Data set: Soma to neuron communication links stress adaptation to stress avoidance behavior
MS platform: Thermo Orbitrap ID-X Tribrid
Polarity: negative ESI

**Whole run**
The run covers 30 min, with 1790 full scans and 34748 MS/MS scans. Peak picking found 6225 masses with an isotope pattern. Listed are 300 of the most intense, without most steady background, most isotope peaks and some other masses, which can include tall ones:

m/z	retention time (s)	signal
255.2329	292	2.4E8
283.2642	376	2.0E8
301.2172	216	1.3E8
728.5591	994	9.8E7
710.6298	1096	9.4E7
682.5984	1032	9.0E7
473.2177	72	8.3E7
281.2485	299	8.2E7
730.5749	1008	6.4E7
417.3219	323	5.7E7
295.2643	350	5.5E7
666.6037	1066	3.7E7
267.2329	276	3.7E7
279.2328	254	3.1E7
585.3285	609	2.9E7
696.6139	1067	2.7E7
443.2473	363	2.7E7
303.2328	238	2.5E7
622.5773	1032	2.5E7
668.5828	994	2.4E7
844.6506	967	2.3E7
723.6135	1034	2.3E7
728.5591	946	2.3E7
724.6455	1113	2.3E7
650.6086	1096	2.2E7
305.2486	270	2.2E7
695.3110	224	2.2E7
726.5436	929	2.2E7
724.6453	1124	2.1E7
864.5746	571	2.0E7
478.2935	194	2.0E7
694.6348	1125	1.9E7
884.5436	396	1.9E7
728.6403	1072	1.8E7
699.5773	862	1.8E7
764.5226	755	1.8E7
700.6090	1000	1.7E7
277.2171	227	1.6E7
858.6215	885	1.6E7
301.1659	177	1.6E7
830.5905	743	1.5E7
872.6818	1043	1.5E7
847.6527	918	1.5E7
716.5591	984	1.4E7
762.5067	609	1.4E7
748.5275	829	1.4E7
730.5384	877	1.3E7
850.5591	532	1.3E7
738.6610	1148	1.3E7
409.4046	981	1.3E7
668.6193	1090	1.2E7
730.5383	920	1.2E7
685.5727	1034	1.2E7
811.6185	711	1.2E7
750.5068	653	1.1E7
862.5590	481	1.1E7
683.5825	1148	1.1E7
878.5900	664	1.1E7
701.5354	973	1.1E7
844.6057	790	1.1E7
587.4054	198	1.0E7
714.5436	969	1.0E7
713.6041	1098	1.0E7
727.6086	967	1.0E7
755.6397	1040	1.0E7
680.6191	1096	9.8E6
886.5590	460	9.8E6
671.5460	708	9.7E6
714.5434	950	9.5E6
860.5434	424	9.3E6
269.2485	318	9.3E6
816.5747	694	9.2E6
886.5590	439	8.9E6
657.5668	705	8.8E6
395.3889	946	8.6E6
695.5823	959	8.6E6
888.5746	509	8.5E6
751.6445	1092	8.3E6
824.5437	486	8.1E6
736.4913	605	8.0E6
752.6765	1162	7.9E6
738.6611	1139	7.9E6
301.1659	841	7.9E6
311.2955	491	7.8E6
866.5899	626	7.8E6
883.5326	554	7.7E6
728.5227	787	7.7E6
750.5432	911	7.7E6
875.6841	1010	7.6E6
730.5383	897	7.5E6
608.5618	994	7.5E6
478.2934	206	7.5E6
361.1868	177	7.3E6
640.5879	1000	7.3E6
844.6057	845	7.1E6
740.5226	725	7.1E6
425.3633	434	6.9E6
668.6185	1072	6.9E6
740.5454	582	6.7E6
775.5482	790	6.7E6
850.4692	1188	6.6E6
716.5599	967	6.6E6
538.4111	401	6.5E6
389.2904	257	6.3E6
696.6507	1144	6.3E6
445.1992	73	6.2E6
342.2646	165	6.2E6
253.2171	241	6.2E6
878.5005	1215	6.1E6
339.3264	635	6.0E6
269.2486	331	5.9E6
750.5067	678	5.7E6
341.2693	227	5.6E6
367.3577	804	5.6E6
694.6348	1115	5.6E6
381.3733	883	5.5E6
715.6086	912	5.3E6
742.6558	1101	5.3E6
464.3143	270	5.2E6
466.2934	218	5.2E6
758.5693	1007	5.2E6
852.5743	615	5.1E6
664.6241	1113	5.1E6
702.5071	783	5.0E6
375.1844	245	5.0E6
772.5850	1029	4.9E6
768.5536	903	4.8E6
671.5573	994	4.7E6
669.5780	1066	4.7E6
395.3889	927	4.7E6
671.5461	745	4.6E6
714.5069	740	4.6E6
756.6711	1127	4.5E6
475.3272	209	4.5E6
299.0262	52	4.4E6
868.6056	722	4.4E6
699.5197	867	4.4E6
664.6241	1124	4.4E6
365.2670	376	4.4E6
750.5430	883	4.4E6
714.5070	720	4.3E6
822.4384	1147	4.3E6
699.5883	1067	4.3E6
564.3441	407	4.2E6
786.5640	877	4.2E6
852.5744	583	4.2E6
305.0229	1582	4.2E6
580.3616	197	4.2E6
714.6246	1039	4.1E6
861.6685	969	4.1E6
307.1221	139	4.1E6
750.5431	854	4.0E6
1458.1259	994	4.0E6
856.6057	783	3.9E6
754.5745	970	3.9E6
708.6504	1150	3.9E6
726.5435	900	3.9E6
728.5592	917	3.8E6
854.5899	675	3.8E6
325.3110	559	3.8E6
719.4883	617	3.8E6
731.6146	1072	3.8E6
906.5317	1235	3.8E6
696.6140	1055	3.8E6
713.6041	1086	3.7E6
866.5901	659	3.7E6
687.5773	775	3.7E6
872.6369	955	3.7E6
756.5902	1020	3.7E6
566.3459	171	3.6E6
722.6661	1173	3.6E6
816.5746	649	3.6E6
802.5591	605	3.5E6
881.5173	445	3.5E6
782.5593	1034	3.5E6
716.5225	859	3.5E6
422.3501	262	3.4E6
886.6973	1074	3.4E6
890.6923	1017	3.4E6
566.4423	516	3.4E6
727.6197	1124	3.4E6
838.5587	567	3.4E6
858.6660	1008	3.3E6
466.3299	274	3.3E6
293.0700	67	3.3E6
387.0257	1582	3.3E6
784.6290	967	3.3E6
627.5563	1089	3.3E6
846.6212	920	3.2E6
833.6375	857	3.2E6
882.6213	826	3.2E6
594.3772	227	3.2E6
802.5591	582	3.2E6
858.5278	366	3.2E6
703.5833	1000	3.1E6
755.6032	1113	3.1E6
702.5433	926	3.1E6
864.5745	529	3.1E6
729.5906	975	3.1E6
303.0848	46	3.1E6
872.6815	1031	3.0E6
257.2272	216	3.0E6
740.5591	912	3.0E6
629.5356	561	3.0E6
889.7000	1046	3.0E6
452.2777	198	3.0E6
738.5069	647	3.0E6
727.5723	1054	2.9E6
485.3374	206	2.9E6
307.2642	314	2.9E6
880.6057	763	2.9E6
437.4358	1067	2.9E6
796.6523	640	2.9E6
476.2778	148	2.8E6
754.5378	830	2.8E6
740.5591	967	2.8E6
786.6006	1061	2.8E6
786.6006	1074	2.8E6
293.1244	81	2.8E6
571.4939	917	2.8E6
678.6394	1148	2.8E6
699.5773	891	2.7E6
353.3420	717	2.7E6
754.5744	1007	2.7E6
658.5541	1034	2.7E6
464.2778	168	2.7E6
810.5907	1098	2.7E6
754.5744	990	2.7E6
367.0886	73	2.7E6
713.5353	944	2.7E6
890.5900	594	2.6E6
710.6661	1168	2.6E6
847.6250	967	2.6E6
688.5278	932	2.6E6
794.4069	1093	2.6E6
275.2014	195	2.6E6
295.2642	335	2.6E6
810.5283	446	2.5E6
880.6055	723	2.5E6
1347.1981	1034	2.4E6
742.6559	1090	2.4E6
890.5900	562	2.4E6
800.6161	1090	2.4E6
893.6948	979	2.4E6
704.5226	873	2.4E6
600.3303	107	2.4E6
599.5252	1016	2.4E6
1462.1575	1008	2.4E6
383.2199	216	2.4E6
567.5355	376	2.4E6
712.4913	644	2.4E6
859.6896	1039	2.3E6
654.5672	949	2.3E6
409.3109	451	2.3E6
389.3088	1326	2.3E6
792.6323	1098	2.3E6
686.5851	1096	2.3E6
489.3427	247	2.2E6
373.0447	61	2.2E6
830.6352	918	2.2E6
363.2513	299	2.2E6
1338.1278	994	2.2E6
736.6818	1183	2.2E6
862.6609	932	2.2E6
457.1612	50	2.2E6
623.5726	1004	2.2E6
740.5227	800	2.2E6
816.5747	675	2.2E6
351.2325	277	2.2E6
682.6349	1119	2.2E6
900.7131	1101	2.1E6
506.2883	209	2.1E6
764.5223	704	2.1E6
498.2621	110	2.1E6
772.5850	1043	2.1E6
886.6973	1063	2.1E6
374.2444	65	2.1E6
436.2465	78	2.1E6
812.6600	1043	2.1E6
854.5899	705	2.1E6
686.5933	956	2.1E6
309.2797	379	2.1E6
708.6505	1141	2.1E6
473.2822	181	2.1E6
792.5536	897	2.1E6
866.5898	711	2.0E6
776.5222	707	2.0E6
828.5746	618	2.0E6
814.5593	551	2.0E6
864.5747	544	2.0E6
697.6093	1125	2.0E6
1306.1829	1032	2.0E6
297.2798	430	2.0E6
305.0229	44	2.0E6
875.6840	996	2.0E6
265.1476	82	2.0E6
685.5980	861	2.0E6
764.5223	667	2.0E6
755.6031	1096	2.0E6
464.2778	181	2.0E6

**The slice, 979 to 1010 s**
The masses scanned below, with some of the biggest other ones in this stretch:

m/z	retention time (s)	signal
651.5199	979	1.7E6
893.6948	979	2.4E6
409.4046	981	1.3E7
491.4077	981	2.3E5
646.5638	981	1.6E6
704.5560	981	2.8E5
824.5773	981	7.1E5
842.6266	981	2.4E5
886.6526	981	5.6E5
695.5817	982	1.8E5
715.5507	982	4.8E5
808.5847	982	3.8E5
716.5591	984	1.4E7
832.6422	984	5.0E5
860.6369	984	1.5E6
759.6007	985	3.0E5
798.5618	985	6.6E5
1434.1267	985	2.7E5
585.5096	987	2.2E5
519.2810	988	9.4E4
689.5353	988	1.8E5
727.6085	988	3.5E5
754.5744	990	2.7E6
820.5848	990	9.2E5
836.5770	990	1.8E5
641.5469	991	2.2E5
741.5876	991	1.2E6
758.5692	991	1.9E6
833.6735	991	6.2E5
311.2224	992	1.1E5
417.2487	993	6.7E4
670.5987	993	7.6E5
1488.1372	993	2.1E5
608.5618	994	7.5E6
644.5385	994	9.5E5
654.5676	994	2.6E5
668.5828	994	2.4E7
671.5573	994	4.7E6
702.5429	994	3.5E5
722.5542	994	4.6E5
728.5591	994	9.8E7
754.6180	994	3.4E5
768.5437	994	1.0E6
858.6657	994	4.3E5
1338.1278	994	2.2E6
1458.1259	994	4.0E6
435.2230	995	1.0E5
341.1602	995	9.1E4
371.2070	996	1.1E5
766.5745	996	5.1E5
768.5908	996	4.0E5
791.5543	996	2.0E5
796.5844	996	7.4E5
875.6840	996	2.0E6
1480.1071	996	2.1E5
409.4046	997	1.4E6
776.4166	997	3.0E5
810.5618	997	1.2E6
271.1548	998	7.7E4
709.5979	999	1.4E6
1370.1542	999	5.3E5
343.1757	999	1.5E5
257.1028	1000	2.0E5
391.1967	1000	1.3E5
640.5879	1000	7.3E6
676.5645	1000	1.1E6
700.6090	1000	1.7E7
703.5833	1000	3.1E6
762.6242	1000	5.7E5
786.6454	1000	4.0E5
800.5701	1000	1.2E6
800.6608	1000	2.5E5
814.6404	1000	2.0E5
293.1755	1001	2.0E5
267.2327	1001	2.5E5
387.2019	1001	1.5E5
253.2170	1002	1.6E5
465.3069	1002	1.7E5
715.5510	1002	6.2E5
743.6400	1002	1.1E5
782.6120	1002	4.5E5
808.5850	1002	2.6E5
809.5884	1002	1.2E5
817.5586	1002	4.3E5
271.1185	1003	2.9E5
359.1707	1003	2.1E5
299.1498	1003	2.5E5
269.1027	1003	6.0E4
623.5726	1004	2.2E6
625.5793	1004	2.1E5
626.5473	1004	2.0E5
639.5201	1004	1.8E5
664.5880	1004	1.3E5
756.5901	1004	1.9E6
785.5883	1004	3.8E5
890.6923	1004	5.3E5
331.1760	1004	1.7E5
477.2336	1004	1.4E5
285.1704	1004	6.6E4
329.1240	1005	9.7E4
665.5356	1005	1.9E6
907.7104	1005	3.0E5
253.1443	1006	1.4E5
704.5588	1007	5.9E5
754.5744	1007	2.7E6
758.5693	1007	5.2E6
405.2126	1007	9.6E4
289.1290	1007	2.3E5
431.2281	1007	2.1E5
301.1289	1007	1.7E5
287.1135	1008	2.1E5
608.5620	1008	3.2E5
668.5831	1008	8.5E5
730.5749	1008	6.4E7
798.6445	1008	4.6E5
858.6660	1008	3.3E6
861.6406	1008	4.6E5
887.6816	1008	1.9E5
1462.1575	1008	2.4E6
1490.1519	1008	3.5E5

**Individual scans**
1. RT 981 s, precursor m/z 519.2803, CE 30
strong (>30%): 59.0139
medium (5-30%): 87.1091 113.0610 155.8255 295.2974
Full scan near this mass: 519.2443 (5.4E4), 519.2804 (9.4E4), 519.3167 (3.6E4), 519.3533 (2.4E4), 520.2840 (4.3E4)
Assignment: Ion formula probably C25H43O11-. This scan alone may not settle the call. Estimated probability 0.83. The spectrum may be mixed.
Peak assignments:
- 113.0610 C6H9O2-
- 59.0139 C2H3O2-

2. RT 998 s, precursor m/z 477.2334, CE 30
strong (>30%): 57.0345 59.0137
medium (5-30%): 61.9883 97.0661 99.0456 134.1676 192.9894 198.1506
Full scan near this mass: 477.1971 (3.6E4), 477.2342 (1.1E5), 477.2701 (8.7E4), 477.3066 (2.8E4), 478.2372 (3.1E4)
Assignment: The ion is C22H37O11-. This scan alone may not settle the call. Estimated probability 0.94. The spectrum may be mixed.
Peak assignments:
- 99.0456 C5H7O2-
- 97.0661 C6H9O-
- 59.0137 C2H3O2-
- 57.0345 C3H5O-

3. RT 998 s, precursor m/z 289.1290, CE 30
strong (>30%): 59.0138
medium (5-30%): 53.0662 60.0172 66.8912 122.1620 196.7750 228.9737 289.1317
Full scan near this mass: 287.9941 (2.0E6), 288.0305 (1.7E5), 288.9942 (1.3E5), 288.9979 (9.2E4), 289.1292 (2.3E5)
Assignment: Ion formula probably C13H21O7-. This scan alone may not settle the call. Estimated probability 0.81. The spectrum may be mixed.
Peak assignments:
- 289.1317 C13H21O7- precursor
- 59.0138 C2H3O2-

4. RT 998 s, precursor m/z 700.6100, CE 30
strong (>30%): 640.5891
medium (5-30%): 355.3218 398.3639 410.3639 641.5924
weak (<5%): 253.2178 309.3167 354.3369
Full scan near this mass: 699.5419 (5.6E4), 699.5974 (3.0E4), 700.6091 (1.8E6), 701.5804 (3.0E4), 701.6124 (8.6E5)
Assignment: [M+CH3COO]- of Cer 39:0;O4, C39H79NO5. Estimated probability 0.96.
Peak assignments:
- 640.5891 C39H78NO5- loss of C2H4O2
- 410.3639 C25H48NO3-
- 398.3639 C24H48NO3-
- 355.3218 C22H43O3-
- 309.3167 C21H41O-

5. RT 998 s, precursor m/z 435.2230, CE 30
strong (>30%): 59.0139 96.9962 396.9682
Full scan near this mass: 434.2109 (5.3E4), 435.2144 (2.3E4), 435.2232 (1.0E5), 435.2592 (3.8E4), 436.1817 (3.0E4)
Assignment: Ion formula probably C20H35O10-. This scan alone may not settle the call. Estimated probability 0.88.
Peak assignments:
- 59.0139 C2H3O2-

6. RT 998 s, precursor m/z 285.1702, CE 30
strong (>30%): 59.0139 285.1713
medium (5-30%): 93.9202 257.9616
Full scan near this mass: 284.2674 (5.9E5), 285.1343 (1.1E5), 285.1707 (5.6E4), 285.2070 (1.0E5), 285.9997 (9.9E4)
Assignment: Ion formula probably C15H25O5-. Estimated probability 0.85. The spectrum may be mixed.
Peak assignments:
- 285.1713 C15H25O5- precursor
- 59.0139 C2H3O2-

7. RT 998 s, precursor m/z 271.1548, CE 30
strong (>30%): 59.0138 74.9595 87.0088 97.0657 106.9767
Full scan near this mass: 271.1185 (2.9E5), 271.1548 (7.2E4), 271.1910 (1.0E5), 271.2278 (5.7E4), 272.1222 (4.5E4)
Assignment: Ion formula probably C14H23O5-. Estimated probability 0.90. The spectrum may be mixed.
Peak assignments:
- 97.0657 C6H9O- loss of C8H14O4
- 87.0088 C3H3O3- loss of C11H20O2
- 59.0138 C2H3O2-

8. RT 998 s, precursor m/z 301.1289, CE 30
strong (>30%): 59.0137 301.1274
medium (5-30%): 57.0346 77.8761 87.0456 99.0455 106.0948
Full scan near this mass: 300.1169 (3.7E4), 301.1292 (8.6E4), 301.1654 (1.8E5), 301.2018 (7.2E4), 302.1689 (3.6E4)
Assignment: Ion formula probably C14H21O7-. Estimated probability 0.62. The spectrum may be mixed.
Peak assignments:
- 301.1274 C14H21O7- precursor
- 99.0455 C5H7O2-
- 87.0456 C4H7O2-
- 59.0137 C2H3O2-
- 57.0346 C3H5O-

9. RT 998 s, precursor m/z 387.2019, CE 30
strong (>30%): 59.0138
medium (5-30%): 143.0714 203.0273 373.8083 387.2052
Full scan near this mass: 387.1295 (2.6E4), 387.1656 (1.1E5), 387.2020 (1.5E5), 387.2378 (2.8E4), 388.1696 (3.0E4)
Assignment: Ion formula probably C19H31O8-. Estimated probability 0.71. The spectrum may be mixed.
Peak assignments:
- 387.2052 C19H31O8- precursor
- 143.0714 C7H11O3-
- 59.0138 C2H3O2-

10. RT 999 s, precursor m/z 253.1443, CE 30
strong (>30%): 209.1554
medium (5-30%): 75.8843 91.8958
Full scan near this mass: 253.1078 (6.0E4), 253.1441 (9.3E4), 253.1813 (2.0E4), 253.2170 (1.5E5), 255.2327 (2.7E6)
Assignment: Likely formula C14H22O4 ([M-H]-, ion C14H21O4-). Estimated probability 0.86. The spectrum may be mixed.
Possible structures for C14H22O4 [M-H]- (probability):
- C=C1C(=O)OC(CCCCCCCC)C1C(=O)O (0.26)
- 4-methyl-2-octyl-5-oxo-2H-furan-3-carboxylic acid, CCCCCCCCC1OC(=O)C(C)=C1C(=O)O (0.03)
- none of these (0.71)
Peak assignments:
- 209.1554 C13H21O2- loss of CO2

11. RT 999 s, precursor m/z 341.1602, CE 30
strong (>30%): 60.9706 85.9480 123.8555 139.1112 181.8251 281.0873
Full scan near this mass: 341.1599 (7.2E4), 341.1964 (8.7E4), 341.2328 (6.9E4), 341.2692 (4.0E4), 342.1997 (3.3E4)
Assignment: Ion formula probably C17H25O7-. This scan alone may not settle the call. Much of the strong signal is not assigned to this ion. The spectrum may be mixed.

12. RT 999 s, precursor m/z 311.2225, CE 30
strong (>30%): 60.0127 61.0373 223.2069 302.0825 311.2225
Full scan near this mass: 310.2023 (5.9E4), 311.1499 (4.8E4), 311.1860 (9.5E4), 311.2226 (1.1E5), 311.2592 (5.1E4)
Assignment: Ion formula probably C18H31O4-. The spectrum may be mixed.

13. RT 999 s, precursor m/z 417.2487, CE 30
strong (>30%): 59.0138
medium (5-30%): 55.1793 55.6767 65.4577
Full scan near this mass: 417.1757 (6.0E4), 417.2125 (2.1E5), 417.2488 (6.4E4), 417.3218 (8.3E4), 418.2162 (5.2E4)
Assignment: The ion is C21H37O8-. This scan alone may not settle the call. Estimated probability 0.96. The spectrum may be mixed.
Peak assignments:
- 59.0138 C2H3O2-

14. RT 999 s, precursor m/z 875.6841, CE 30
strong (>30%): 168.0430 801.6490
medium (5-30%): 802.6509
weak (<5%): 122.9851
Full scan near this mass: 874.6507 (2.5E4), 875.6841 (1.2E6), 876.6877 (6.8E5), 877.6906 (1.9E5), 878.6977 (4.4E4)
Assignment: Likely the lipid SM 41:1;O3 (C46H93N2O7P, [M+CH3COO]-). Estimated probability 0.86.
Peak assignments:
- 801.6490 C45H90N2O7P- loss of C3H6O2
- 168.0430 C4H11NO4P-

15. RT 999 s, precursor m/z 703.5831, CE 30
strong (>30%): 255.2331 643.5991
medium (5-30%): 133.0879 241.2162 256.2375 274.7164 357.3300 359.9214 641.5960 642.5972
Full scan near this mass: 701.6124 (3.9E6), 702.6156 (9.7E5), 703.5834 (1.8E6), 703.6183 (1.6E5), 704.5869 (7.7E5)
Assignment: Comes out with scan 4, and together they fit one molecule, C39H79NO5, as [M+CH3COO]- there and [M+NO3]- here. From this scan alone: Candidate ion formulas, none certain: C39H79N2O8- 0.40.

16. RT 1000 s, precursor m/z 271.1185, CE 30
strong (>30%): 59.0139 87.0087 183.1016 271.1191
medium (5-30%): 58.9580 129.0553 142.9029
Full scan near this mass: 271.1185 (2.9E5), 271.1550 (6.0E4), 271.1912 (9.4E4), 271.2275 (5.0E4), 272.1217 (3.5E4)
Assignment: Ion formula probably C13H19O6-. Estimated probability 0.59.
Peak assignments:
- 271.1191 C13H19O6- precursor
- 183.1016 C10H15O3- loss of C3H4O3
- 129.0553 C6H9O3- loss of C7H10O3
- 87.0087 C3H3O3- loss of C10H16O3
- 59.0139 C2H3O2-

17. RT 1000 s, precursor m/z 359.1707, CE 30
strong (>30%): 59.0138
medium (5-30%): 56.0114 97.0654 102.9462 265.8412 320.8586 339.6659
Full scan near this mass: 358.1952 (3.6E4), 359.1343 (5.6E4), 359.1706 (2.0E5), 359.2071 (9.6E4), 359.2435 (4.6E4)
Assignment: Ion formula probably C17H27O8-. Estimated probability 0.73.
Peak assignments:
- 97.0654 C6H9O-
- 59.0138 C2H3O2-

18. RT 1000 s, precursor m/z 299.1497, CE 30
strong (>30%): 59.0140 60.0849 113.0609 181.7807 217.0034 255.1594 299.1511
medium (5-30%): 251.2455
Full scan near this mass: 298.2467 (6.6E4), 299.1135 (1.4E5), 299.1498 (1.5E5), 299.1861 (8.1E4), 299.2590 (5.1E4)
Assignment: Ion formula probably C15H23O6-. This scan alone may not settle the call. Estimated probability 0.84. The spectrum may be mixed.
Peak assignments:
- 299.1511 C15H23O6- precursor
- 255.1594 C14H23O4- loss of CO2
- 113.0609 C6H9O2- loss of C9H14O4
- 59.0140 C2H3O2-

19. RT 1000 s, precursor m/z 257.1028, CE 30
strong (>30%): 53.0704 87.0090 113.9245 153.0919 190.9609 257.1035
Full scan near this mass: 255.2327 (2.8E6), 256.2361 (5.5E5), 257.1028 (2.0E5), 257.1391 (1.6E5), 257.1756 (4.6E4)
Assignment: The ion is C12H17O6-. This scan alone may not settle the call. Estimated probability 0.91. The spectrum may be mixed.
Possible structures for C12H18O6 [M-H]- (probability):
- 2,6-diacetyl-3-methylheptanedioic acid, CC(=O)C(CCC(C)C(C(C)=O)C(=O)O)C(=O)O (0.15)
- 3,5-diacetyloxy-4-methylcyclohexane-1-carboxylic acid, CC(=O)OC1CC(C(=O)O)CC(OC(C)=O)C1C (0.04)
- none of these (0.81)
Peak assignments:
- 257.1035 C12H17O6- precursor
- 153.0919 C9H13O2- loss of C3H4O4
- 87.0090 C3H3O3- loss of C9H14O3

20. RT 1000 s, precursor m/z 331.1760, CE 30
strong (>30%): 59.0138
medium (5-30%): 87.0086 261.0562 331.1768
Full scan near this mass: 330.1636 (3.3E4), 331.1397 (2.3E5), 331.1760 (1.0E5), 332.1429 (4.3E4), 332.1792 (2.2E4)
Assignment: Ion formula probably C16H27O7-. Estimated probability 0.83. The spectrum may be mixed.
Peak assignments:
- 331.1768 C16H27O7- precursor
- 87.0086 C3H3O3-
- 59.0138 C2H3O2-

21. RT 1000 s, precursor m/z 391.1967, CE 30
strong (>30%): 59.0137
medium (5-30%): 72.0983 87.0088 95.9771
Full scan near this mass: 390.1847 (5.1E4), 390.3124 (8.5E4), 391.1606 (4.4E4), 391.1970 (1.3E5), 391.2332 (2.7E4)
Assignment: Ion formula probably C18H31O9-. Estimated probability 0.50.
Peak assignments:
- 87.0088 C3H3O3-
- 59.0137 C2H3O2-

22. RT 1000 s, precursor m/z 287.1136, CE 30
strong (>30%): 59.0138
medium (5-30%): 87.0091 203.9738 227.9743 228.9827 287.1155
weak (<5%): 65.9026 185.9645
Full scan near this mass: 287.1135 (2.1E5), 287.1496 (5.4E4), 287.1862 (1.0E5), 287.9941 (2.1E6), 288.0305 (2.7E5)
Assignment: Ion formula probably C13H19O7-. Estimated probability 0.56.
Peak assignments:
- 287.1155 C13H19O7- precursor
- 87.0091 C3H3O3-
- 59.0138 C2H3O2-

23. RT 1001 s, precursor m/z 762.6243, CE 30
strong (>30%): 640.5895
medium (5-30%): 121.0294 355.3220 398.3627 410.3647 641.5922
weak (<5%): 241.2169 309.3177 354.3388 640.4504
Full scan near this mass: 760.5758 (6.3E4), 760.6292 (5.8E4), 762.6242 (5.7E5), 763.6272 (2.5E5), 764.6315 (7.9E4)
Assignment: Ion formula probably C46H84NO7-. Estimated probability 0.62.
Peak assignments:
- 640.5895 C39H78NO5- loss of C7H6O2
- 410.3647 C25H48NO3-
- 398.3627 C24H48NO3-
- 355.3220 C22H43O3-
- 121.0294 C7H5O2-

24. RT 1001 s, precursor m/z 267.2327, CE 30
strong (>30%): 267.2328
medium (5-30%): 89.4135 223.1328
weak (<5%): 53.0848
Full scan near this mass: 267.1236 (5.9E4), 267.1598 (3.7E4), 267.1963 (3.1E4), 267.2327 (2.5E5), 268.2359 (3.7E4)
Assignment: The ion is C17H31O2-. This scan alone may not settle the call.

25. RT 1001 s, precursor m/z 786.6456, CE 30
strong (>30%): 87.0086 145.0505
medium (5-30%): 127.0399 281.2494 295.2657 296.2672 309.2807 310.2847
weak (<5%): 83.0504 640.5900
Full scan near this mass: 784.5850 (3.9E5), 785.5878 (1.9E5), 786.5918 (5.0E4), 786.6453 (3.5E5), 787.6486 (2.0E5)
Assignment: Unassigned.

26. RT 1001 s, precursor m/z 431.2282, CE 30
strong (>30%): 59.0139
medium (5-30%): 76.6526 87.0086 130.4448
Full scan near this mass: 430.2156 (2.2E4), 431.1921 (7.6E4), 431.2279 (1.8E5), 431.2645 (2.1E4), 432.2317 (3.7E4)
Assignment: Ion formula probably C21H35O9-. Estimated probability 0.57.
Peak assignments:
- 87.0086 C3H3O3-
- 59.0139 C2H3O2-

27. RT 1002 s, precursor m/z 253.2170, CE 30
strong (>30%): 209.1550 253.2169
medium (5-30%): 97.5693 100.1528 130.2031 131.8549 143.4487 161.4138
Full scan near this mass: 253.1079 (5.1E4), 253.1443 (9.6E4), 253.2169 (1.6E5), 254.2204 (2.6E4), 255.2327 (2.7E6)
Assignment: The ion is C16H29O2-. This scan alone may not settle the call. The spectrum may be mixed.

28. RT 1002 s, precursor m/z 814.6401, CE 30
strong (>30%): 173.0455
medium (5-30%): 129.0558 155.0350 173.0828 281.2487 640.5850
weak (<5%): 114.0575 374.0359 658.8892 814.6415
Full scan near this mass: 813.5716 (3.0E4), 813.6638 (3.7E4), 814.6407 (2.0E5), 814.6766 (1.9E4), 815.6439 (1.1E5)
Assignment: Unknown.

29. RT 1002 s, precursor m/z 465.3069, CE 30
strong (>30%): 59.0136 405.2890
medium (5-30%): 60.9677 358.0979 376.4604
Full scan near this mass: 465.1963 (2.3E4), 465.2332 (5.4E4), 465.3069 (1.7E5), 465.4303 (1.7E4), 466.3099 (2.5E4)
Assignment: Candidate ion formulas, none certain: C24H41N4O5- 0.19.

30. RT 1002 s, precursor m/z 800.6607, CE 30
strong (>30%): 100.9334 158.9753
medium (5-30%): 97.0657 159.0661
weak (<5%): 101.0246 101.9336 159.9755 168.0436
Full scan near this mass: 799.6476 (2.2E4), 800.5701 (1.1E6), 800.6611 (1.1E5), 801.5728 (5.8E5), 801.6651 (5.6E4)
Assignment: Unassigned. The spectrum may be mixed.

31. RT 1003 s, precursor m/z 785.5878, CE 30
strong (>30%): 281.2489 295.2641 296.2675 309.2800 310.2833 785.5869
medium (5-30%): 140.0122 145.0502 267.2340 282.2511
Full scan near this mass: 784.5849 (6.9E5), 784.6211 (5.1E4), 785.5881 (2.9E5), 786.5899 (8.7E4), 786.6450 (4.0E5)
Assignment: Ion formula probably C44H83NO8P-. Estimated probability 0.79. Class: Glycerophospholipids. The selected precursor is its M+1 isotope peak.

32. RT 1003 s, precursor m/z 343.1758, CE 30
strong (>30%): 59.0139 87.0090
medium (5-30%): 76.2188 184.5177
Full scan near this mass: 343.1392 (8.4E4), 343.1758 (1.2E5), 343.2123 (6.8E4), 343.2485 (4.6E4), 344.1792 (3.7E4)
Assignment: The ion is C17H27O7-. Estimated probability 0.99. The spectrum may be mixed.
Peak assignments:
- 87.0090 C3H3O3-
- 59.0139 C2H3O2-

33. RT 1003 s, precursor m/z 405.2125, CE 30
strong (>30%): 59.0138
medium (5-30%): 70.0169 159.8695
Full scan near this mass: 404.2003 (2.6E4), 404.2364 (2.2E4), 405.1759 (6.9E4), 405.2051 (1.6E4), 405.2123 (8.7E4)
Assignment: Ion formula probably C19H33O9-. Estimated probability 0.64. The spectrum may be mixed.
Peak assignments:
- 59.0138 C2H3O2-

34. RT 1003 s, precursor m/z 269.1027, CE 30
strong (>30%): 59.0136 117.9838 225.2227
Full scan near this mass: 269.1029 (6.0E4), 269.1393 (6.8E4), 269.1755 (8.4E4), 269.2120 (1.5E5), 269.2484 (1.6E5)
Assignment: Ion formula probably C13H17O6-. The spectrum may be mixed.

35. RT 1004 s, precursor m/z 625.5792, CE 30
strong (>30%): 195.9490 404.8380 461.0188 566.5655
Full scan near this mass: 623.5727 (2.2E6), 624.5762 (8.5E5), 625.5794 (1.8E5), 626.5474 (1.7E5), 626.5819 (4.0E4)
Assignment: Ion formula probably C38H75N2O4-. The selected precursor is its M+2 isotope peak.

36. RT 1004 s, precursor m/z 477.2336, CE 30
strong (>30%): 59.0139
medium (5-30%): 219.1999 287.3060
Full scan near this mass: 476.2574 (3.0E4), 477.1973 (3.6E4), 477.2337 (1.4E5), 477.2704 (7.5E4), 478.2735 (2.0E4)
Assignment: Ion formula probably C22H37O11-. Estimated probability 0.59.
Peak assignments:
- 59.0139 C2H3O2-

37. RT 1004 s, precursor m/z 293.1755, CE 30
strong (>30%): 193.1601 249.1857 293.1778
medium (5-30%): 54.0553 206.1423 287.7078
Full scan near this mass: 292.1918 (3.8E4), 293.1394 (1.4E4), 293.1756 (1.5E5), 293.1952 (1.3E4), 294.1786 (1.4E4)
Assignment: Losses from the precursor: CO2 to 249.1857. Candidate ion formulas, none certain: C17H25O4- 0.73. The first would be C17H26O4 as [M-H]-. Assuming C17H25O4-: assigned product ions: 249.1857 C16H25O2-, 193.1601 C13H21O-.

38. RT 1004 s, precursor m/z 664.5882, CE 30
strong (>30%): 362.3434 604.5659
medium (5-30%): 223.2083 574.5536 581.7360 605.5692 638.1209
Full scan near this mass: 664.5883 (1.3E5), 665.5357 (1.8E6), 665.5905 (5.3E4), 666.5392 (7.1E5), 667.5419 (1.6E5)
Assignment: Likely formula C39H75NO3 ([M+CH3COO]-, ion C41H78NO5-). Estimated probability 0.89. Class: Sphingolipids. This scan alone may not settle the call.
Peak assignments:
- 604.5659 C39H74NO3- loss of C2H4O2
- 362.3434 C24H44NO-

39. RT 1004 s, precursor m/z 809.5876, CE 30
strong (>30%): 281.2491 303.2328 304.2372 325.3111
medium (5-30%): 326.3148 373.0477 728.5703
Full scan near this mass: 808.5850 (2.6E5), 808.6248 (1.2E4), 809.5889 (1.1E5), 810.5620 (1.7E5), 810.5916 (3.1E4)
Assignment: Ion formula probably C46H83NO8P-.

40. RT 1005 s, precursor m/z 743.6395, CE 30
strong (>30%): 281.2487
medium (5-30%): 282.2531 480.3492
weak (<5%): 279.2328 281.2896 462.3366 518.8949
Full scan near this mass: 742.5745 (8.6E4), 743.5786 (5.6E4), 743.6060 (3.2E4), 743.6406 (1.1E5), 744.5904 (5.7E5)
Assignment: Candidate ion formulas, none certain: C44H87O8- 0.72.

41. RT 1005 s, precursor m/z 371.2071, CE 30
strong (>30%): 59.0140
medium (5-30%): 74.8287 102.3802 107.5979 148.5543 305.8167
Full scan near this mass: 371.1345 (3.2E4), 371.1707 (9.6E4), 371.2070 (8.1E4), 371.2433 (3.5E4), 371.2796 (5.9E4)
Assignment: The ion is C19H31O7-. This scan alone may not settle the call. Much of the strong signal is not assigned to this ion. The spectrum may be mixed.

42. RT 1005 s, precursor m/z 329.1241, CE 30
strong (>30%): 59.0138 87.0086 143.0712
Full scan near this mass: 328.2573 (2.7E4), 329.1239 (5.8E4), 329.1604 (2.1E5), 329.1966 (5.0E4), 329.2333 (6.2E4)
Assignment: Ion formula probably C15H21O8-. This scan alone may not settle the call. Estimated probability 0.72. The spectrum may be mixed.
Peak assignments:
- 143.0712 C7H11O3- loss of C8H10O5
- 87.0086 C3H3O3-
- 59.0138 C2H3O2-

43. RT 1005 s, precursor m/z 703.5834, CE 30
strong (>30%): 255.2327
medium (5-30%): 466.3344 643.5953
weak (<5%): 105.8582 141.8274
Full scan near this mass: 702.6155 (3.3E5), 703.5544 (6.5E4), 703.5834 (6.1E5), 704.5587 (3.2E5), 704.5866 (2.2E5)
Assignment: Appears at about the same time as scan 4, and the two masses fit one molecule, C39H79NO5, as [M+CH3COO]- there and [M+NO3]- here. Going by this scan only: Candidate ion formulas, none certain: C39H79N2O8- 0.22.

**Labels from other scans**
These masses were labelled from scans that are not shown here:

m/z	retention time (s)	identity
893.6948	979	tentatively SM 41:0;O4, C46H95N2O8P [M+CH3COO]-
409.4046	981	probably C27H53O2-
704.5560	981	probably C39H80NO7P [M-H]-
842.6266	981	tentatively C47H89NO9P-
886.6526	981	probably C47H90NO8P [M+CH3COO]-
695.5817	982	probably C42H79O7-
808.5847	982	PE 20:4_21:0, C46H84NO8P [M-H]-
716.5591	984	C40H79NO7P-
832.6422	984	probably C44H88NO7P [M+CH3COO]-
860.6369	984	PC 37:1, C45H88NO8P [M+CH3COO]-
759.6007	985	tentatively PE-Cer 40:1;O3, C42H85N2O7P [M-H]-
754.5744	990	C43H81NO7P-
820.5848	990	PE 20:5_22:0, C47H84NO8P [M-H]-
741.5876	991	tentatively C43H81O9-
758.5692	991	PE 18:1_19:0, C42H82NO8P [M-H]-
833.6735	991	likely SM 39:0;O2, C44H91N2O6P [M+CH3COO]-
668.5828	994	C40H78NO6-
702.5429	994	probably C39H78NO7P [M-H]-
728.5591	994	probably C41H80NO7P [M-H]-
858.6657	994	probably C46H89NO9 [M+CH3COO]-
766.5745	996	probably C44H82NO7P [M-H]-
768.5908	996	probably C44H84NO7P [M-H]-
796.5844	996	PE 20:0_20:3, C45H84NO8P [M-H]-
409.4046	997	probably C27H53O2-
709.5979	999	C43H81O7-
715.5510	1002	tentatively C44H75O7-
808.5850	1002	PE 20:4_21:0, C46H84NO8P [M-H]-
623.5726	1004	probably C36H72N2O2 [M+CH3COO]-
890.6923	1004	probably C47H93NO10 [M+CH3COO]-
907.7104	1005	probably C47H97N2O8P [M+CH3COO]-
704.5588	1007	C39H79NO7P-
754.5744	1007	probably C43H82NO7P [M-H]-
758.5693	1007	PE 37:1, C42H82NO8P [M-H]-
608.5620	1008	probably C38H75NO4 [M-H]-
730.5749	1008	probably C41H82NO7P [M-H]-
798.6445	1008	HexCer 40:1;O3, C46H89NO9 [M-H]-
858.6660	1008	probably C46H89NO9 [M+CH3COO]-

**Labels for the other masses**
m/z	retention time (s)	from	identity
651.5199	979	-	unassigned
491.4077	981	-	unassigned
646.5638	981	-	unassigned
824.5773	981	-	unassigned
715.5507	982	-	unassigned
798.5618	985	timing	probably [M-H+CH3COONa]- of the molecule that gives 716.5591 (C40H80NO7P)
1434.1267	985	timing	probably [2M-H]- of the molecule that gives 716.5591 (C40H80NO7P)
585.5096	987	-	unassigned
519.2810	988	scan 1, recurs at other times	tentatively C25H43O11- (the spectrum may be mixed) (perhaps background, or a peak's tail)
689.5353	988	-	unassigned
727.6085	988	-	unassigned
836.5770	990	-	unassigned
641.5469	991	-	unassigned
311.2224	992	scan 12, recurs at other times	tentatively C18H31O4- (the spectrum may be mixed) (perhaps background, or a peak's tail)
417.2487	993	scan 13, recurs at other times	probably C21H37O8- (the spectrum may be mixed) (perhaps background, or a peak's tail)
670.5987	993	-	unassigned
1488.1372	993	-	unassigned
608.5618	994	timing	probably [M-H]- of the molecule that gives 668.5828 (C38H75NO4)
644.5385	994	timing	probably [M+Cl]- of the molecule that gives 668.5828 (C38H75NO4)
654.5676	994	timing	probably [M+HCOO]- of the molecule that gives 668.5828 (C38H75NO4)
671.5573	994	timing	probably [M+NO3]- of the molecule that gives 668.5828 (C38H75NO4)
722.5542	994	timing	probably [M+CF3COO]- of the molecule that gives 668.5828 (C38H75NO4)
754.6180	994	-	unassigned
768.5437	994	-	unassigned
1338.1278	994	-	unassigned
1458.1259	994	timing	probably [2M-H]- of the molecule that gives 728.5591 (C41H80NO7P)
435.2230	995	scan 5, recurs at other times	tentatively C20H35O10- (perhaps background, or a peak's tail)
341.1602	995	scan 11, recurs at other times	tentatively C17H25O7- (the spectrum may be mixed) (perhaps background, or a peak's tail)
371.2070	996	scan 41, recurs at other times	probably C19H31O7- (the spectrum may be mixed) (perhaps background, or a peak's tail)
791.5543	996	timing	probably [M+NO3]- of the molecule that gives 728.5591 (C41H80NO7P)
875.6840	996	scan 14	likely SM 41:1;O3, C46H93N2O7P [M+CH3COO]-
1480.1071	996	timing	probably [2M+Na-2H]- of the molecule that gives 728.5591 (C41H80NO7P)
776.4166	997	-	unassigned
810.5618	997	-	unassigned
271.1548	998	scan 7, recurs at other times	tentatively C14H23O5- (the spectrum may be mixed) (perhaps background, or a peak's tail)
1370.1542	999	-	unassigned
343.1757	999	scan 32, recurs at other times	C17H27O7- (the spectrum may be mixed) (perhaps background, or a peak's tail)
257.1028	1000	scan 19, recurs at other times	probably C12H17O6- (the spectrum may be mixed) (perhaps background, or a peak's tail)
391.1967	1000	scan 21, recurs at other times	tentatively C18H31O9- (perhaps background, or a peak's tail)
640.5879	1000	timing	probably [M-H]- of the molecule that gives 700.6090 (Cer 39:0;O4)
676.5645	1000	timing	probably [M+Cl]- of the molecule that gives 700.6090 (Cer 39:0;O4)
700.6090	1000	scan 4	Cer 39:0;O4, C39H79NO5 [M+CH3COO]-
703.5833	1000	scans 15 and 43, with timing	probably [M+NO3]- of the molecule that gives 700.6090 (Cer 39:0;O4)
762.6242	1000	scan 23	tentatively C46H84NO7-
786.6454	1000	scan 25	unassigned
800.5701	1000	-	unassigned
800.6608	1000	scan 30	unassigned
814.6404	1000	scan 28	unassigned
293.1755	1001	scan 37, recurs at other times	unassigned (perhaps background, or a peak's tail)
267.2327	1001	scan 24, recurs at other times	probably C17H31O2- (perhaps background, or a peak's tail)
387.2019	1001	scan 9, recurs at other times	tentatively C19H31O8- (the spectrum may be mixed) (perhaps background, or a peak's tail)
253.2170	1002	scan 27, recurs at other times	probably C16H29O2- (the spectrum may be mixed) (perhaps background, or a peak's tail)
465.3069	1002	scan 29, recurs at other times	unassigned (perhaps background, or a peak's tail)
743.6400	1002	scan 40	unassigned
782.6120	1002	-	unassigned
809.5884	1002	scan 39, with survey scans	probably an isotope peak of 808.5850
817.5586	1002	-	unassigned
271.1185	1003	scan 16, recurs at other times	tentatively C13H19O6- (perhaps background, or a peak's tail)
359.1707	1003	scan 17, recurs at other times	tentatively C17H27O8- (perhaps background, or a peak's tail)
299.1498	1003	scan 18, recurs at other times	tentatively C15H23O6- (the spectrum may be mixed) (perhaps background, or a peak's tail)
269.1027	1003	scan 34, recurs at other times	tentatively C13H17O6- (the spectrum may be mixed) (perhaps background, or a peak's tail)
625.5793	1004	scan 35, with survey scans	probably an isotope peak of 623.5726
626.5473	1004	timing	probably [M+Na-2H]- of the molecule that gives 664.5880 (C39H75NO3)
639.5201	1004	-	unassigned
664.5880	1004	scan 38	probably C39H75NO3 [M+CH3COO]-
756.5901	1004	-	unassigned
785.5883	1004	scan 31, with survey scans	probably an isotope peak of 784.5850
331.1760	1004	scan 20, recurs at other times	tentatively C16H27O7- (the spectrum may be mixed) (perhaps background, or a peak's tail)
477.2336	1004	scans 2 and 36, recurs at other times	probably C22H37O11- (the spectrum may be mixed) (perhaps background, or a peak's tail)
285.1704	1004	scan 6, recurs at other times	tentatively C15H25O5- (the spectrum may be mixed) (perhaps background, or a peak's tail)
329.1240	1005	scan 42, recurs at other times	tentatively C15H21O8- (the spectrum may be mixed) (perhaps background, or a peak's tail)
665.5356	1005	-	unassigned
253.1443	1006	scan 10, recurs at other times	probably C14H22O4 [M-H]- (the spectrum may be mixed) (perhaps background, or a peak's tail)
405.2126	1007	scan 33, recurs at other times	tentatively C19H33O9- (the spectrum may be mixed) (perhaps background, or a peak's tail)
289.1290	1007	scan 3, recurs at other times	tentatively C13H21O7- (the spectrum may be mixed) (perhaps background, or a peak's tail)
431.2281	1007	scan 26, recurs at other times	tentatively C21H35O9- (perhaps background, or a peak's tail)
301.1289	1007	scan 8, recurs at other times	tentatively C14H21O7- (the spectrum may be mixed) (perhaps background, or a peak's tail)
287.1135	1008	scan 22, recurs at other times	tentatively C13H19O7- (perhaps background, or a peak's tail)
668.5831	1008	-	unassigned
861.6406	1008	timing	probably [M+NO3]- of the molecule that gives 798.6445 (HexCer 40:1;O3)
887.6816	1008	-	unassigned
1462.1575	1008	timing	probably [2M-H]- of the molecule that gives 730.5749 (C41H82NO7P)
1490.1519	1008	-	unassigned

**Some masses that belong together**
- At 984 s, 3 masses probably come from one molecule, C40H80NO7P: 716.5591 [M-H]-, 798.5618 [M-H+CH3COONa]- and 1434.1267 [2M-H]-.
- At 994 s, 4 masses probably come from one molecule, C41H80NO7P: 728.5591 [M-H]-, 791.5543 [M+NO3]-, 1458.1259 [2M-H]- and 1480.1071 [2M+Na-2H]-.
- At 994 s, 6 masses probably come from one molecule, C38H75NO4: 668.5828 [M+CH3COO]-, 608.5618 [M-H]-, 654.5676 [M+HCOO]-, 644.5385 [M+Cl]-, 671.5573 [M+NO3]- and 722.5542 [M+CF3COO]-.
- At 1000 s, 4 masses probably come from one molecule, Cer 39:0;O4 (C39H79NO5): 700.6090 [M+CH3COO]-, 640.5879 [M-H]-, 676.5645 [M+Cl]- and 703.5833 [M+NO3]-.
- At 1004 s, 2 masses probably come from one molecule, C39H75NO3: 664.5880 [M+CH3COO]- and 626.5473 [M+Na-2H]-.
- At 1008 s, 2 masses probably come from one molecule, HexCer 40:1;O3 (C46H89NO9): 798.6445 [M-H]- and 861.6406 [M+NO3]-.
- At 1008 s, 2 masses probably come from one molecule, C41H82NO7P: 730.5749 [M-H]- and 1462.1575 [2M-H]-.